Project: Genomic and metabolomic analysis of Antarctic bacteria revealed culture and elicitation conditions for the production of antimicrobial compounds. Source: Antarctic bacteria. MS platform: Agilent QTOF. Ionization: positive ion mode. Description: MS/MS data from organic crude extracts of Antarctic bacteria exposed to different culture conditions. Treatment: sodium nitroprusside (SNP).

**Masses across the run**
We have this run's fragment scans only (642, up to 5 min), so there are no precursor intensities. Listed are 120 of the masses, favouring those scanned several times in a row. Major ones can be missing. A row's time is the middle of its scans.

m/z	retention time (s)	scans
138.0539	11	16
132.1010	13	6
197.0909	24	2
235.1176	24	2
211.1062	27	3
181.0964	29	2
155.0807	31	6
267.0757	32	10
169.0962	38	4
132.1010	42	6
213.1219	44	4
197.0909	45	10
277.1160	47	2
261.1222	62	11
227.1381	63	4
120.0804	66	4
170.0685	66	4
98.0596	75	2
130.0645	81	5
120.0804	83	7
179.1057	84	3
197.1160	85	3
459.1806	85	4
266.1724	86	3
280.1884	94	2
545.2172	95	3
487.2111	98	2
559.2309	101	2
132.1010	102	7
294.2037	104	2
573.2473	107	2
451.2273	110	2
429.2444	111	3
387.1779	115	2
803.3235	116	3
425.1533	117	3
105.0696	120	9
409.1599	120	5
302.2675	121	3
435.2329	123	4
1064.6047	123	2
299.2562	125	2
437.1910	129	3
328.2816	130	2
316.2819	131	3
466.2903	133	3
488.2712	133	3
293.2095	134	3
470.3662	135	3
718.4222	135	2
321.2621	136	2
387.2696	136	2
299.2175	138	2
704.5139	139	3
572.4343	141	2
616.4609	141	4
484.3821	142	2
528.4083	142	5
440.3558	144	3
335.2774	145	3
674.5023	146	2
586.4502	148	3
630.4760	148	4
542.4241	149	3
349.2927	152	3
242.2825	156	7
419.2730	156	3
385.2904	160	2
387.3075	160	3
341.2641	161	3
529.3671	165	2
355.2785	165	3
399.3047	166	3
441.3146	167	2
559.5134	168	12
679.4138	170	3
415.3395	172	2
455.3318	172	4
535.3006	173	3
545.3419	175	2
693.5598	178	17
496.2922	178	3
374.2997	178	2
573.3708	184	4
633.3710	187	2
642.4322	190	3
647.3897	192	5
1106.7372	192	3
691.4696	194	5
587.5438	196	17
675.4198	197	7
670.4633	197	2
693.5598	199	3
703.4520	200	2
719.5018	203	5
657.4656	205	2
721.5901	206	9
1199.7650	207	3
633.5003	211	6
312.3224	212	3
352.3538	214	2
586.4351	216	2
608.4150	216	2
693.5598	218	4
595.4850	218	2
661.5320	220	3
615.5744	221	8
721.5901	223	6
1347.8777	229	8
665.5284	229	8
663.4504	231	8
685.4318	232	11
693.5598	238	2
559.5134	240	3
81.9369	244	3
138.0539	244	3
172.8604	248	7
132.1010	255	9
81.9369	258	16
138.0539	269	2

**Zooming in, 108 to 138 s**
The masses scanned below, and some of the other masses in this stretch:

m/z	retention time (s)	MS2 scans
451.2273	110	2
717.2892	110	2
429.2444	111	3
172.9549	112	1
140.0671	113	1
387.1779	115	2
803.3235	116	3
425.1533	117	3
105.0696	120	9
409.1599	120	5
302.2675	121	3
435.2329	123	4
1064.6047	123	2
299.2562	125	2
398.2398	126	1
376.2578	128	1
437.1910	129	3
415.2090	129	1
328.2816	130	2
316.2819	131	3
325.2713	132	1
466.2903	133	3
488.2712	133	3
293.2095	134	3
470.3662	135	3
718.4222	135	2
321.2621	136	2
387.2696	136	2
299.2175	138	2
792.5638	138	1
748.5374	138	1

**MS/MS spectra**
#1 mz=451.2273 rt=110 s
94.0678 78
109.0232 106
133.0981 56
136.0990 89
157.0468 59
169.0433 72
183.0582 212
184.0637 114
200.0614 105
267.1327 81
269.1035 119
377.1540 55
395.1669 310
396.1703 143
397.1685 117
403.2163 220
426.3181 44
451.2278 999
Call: Ion formula C22H36NaO8+; adduct and structure open. This ion alone may not settle the call.

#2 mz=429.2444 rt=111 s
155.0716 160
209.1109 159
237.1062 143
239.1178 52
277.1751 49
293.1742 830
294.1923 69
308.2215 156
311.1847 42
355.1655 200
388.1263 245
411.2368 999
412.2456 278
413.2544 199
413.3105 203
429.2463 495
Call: Likely formula C22H36O8 ([M+H]+, ion C22H37O8+). A better scan would help confirm this. Confidence 0.85.
Assigned peaks: 429.2463: C22H37O8+ (precursor); 411.2368: C22H35O7+; 311.1847: C17H27O5+; 293.1742: C17H25O4+

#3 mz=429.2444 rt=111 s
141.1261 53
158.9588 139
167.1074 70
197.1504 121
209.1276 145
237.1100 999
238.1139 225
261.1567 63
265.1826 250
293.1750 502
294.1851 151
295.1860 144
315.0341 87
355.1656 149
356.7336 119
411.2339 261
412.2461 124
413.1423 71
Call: Likely formula C22H36O8 ([M+H]+, ion C22H37O8+). A better scan would help confirm this. Confidence 0.85.
Assigned peaks: 411.2339: C22H35O7+; 293.1750: C17H25O4+; 237.1100: C13H17O4+; 167.1074: C10H15O2+; 141.1261: C9H17O+

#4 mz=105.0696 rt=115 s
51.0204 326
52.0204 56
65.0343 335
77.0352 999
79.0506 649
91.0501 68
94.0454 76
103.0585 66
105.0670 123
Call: Ion formula C8H9+; adduct and structure open. A better scan would help confirm this. Much of the strong signal is not assigned to this ion.

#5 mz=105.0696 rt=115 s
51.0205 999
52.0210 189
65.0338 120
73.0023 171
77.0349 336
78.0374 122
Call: Ion formula probably C8H9+. Much of the strong signal is not assigned to this ion.

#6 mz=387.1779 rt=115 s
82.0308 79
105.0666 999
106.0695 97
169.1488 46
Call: Ion formula probably C22H27O6+. A better scan would help confirm this. Much of the strong signal is not assigned to this ion.

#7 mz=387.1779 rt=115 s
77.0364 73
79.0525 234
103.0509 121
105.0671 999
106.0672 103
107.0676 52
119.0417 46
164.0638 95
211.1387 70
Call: Ion formula probably C22H27O6+. A better scan would help confirm this. Much of the strong signal is not assigned to this ion.

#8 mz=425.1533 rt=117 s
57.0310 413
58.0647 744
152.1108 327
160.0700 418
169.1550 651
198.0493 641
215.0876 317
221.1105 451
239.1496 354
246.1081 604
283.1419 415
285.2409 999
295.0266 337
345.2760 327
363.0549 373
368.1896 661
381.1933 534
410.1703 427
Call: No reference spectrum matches. No formula scored well. By mass alone: 58.0647 C3H8N+.

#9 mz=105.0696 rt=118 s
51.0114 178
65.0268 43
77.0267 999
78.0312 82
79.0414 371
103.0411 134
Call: Ion formula probably C8H9+. A better scan would help confirm this. Much of the strong signal is not assigned to this ion.

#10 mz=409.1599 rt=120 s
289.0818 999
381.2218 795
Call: Ion formula probably C22H26NaO6+. A better scan would help confirm this. Confidence 0.72.
Assigned peaks: 289.0818: C17H14NaO3+

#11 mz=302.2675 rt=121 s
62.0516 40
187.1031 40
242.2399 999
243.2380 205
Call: Ion formula probably C17H36NO3+. A better scan would help confirm this. Much of the strong signal is not assigned to this ion.

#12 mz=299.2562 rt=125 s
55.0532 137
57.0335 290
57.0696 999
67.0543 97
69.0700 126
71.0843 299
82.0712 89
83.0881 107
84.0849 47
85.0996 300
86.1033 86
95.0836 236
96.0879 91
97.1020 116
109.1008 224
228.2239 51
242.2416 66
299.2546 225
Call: Ion formula C18H35O3+; adduct and structure open. A better scan would help confirm this. Confidence 0.98.
Assigned peaks: 299.2546: C18H35O3+ (precursor); 109.1008: C8H13+; 97.1020: C7H13+; 95.0836: C7H11+; 85.0996: C6H13+; 71.0843: C5H11+; 69.0700: C5H9+; 67.0543: C5H7+; 57.0696: C4H9+; 57.0335: C3H5O+; 55.0532: C4H7+

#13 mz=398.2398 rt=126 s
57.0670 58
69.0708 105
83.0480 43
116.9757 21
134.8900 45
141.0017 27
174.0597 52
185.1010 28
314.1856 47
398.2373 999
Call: Likely formula C21H33N3O3 ([M+Na]+, ion C21H33N3NaO3+). This ion alone may not settle the call. Confidence 0.77.
Assigned peaks: 398.2373: C21H33N3NaO3+ (precursor); 69.0708: C5H9+

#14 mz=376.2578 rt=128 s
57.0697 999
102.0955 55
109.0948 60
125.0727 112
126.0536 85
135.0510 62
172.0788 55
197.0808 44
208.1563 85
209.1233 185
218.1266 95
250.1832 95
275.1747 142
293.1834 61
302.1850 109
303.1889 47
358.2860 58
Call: Elutes with scan 13, and together they fit one molecule, C21H33N3O3, as [M+Na]+ there and [M+H]+ here. Tentatively CC(C)(C)C(=O)Nc1cc(NC(=O)C(C)(C)C)cc(NC(=O)C(C)(C)C)c1 (C21H33N3O3, [M+H]+). A better scan would help confirm this. Confidence 0.60.
Ranked candidates for C21H33N3O3 [M+H]+: CC(C)(C)C(=O)Nc1cc(NC(=O)C(C)(C)C)cc(NC(=O)C(C)(C)C)c1 60%; none of these 40%
Assigned peaks: 302.1850: C17H24N3O2+; 293.1834: C16H25N2O3+; 275.1747: C16H23N2O2+; 218.1266: C12H16N3O+; 126.0536: C6H8NO2+; 57.0697: C4H9+

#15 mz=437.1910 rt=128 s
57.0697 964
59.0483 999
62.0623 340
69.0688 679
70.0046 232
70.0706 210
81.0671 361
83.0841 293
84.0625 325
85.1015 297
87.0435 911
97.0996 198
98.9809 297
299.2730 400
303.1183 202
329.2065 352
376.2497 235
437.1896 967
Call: Likely formula C24H30O6 ([M+Na]+, ion C24H30NaO6+). This ion alone may not settle the call. Confidence 0.70.
Assigned peaks: 437.1896: C24H30NaO6+ (precursor); 303.1183: C15H20NaO5+; 97.0996: C7H13+; 87.0435: C4H7O2+; 85.1015: C6H13+; 83.0841: C6H11+; 69.0688: C5H9+; 59.0483: C3H7O+; 57.0697: C4H9+

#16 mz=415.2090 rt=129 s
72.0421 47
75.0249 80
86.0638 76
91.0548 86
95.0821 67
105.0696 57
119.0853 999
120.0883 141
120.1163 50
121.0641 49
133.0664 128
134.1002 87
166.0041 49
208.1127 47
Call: Appears at about the same time as scan 15, and the two masses fit one molecule, C24H30O6, as [M+Na]+ there and [M+H]+ here. That would make the ion C24H31O6+.
Assigned peaks: 121.0641: C8H9O+; 119.0853: C9H11+; 105.0696: C8H9+; 91.0548: C7H7+

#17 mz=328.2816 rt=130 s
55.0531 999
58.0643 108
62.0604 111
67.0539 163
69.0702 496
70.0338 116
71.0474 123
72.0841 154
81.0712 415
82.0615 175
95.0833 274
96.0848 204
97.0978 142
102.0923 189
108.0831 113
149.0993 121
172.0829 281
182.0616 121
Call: Ion formula probably C19H38NO3+. Confidence 0.86.
Assigned peaks: 102.0923: C5H12NO+; 81.0712: C6H9+; 71.0474: C4H7O+; 69.0702: C5H9+; 67.0539: C5H7+; 62.0604: C2H8NO+; 58.0643: C3H8N+; 55.0531: C4H7+

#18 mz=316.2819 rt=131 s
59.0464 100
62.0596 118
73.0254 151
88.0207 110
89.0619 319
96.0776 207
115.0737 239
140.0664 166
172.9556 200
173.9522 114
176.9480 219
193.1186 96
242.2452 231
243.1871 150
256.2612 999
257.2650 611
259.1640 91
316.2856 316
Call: Ion formula probably C18H38NO3+. Much of the strong signal is not assigned to this ion.

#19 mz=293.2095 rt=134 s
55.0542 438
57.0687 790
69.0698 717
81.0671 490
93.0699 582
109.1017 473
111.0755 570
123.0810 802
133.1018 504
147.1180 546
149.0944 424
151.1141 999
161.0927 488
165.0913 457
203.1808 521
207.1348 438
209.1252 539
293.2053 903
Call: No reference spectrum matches. No formula scored well. By mass alone: 109.1017 C8H13+, 93.0699 C7H9+, 69.0698 C5H9+, 57.0687 C4H9+, 55.0542 C4H7+.

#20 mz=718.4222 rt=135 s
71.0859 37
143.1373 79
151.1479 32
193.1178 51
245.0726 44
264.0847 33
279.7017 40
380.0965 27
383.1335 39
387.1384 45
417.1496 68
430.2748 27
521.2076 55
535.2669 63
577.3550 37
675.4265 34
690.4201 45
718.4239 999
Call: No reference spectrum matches. No formula scored well. By mass alone: 151.1479 C11H19+, 71.0859 C5H11+.

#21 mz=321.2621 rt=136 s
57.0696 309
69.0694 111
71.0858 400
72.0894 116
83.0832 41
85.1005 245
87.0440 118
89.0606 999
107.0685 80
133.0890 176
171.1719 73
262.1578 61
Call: Ion formula probably C17H37O5+. Confidence 0.51.
Ranked candidates for C17H36O5 [M+H]+: 2-[2-[2-(2-nonoxyethoxy)ethoxy]ethoxy]ethanol, CCCCCCCCCOCCOCCOCCOCCO 10%; 2-[2-[2-[2-(7-methyloctoxy)ethoxy]ethoxy]ethoxy]ethanol, CC(C)CCCCCCOCCOCCOCCOCCO 4%; 2-[2-[2-[2-(6-methyloctoxy)ethoxy]ethoxy]ethoxy]ethanol, CCC(C)CCCCCOCCOCCOCCOCCO 3%; none of these 83%
Assigned peaks: 107.0685: C4H11O3+; 87.0440: C4H7O2+; 85.1005: C6H13+; 71.0858: C5H11+; 69.0694: C5H9+; 57.0696: C4H9+

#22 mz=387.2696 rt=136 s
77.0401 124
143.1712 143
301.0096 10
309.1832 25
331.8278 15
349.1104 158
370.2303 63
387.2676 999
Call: Ion formula C19H40NaO6+; adduct and structure open. This ion alone may not settle the call.

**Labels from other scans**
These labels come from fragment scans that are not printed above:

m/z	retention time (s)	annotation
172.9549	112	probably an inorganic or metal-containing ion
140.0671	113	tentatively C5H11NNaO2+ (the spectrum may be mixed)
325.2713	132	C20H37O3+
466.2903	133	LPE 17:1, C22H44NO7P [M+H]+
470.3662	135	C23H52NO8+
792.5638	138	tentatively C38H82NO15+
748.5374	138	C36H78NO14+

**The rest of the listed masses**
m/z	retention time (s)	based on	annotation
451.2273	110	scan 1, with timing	probably [M+Na]+ of the molecule that gives 429.2444 (C22H36O8)
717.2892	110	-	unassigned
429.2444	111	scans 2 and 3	probably C22H36O8 [M+H]+
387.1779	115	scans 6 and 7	tentatively C22H27O6+ (the spectrum may be mixed)
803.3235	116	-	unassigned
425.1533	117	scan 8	unassigned
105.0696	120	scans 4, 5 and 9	probably C8H9+ (the spectrum may be mixed)
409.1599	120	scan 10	tentatively C22H26NaO6+
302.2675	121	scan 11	tentatively C17H36NO3+ (the spectrum may be mixed)
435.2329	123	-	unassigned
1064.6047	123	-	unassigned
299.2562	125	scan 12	probably C18H35O3+
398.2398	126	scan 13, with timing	probably [M+Na]+ of the molecule that gives 376.2578 (C21H33N3O3), usually a lab contaminant
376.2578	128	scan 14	tentatively CC(C)(C)C(=O)Nc1cc(NC(=O)C(C)(C)C)cc(NC(=O)C(C)(C)C)c1, C21H33N3O3 [M+H]+, usually a lab contaminant
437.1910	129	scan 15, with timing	probably [M+Na]+ of the molecule that gives 415.2090 (C24H30O6)
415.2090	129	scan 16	probably C24H30O6 [M+H]+
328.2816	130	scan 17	tentatively C19H38NO3+
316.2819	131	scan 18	tentatively C18H38NO3+ (the spectrum may be mixed)
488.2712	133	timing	probably [M+Na]+ of the molecule that gives 466.2903 (LPE 17:1)
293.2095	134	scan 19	unassigned
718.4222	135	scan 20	unassigned
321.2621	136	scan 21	tentatively C17H37O5+
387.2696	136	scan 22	probably C19H40NaO6+
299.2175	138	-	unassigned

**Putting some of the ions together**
- At 111 s, 2 masses probably come from one molecule, C22H36O8: 429.2444 [M+H]+ and 451.2273 [M+Na]+.
- At 128 s, 2 masses probably come from one molecule, tentatively CC(C)(C)C(=O)Nc1cc(NC(=O)C(C)(C)C)cc(NC(=O)C(C)(C)C)c1 (C21H33N3O3), usually a lab contaminant: 376.2578 [M+H]+ and 398.2398 [M+Na]+.
- At 129 s, 2 masses probably come from one molecule, C24H30O6: 415.2090 [M+H]+ and 437.1910 [M+Na]+.
- At 133 s, 2 masses probably come from one molecule, LPE 17:1 (C22H44NO7P): 466.2903 [M+H]+ and 488.2712 [M+Na]+.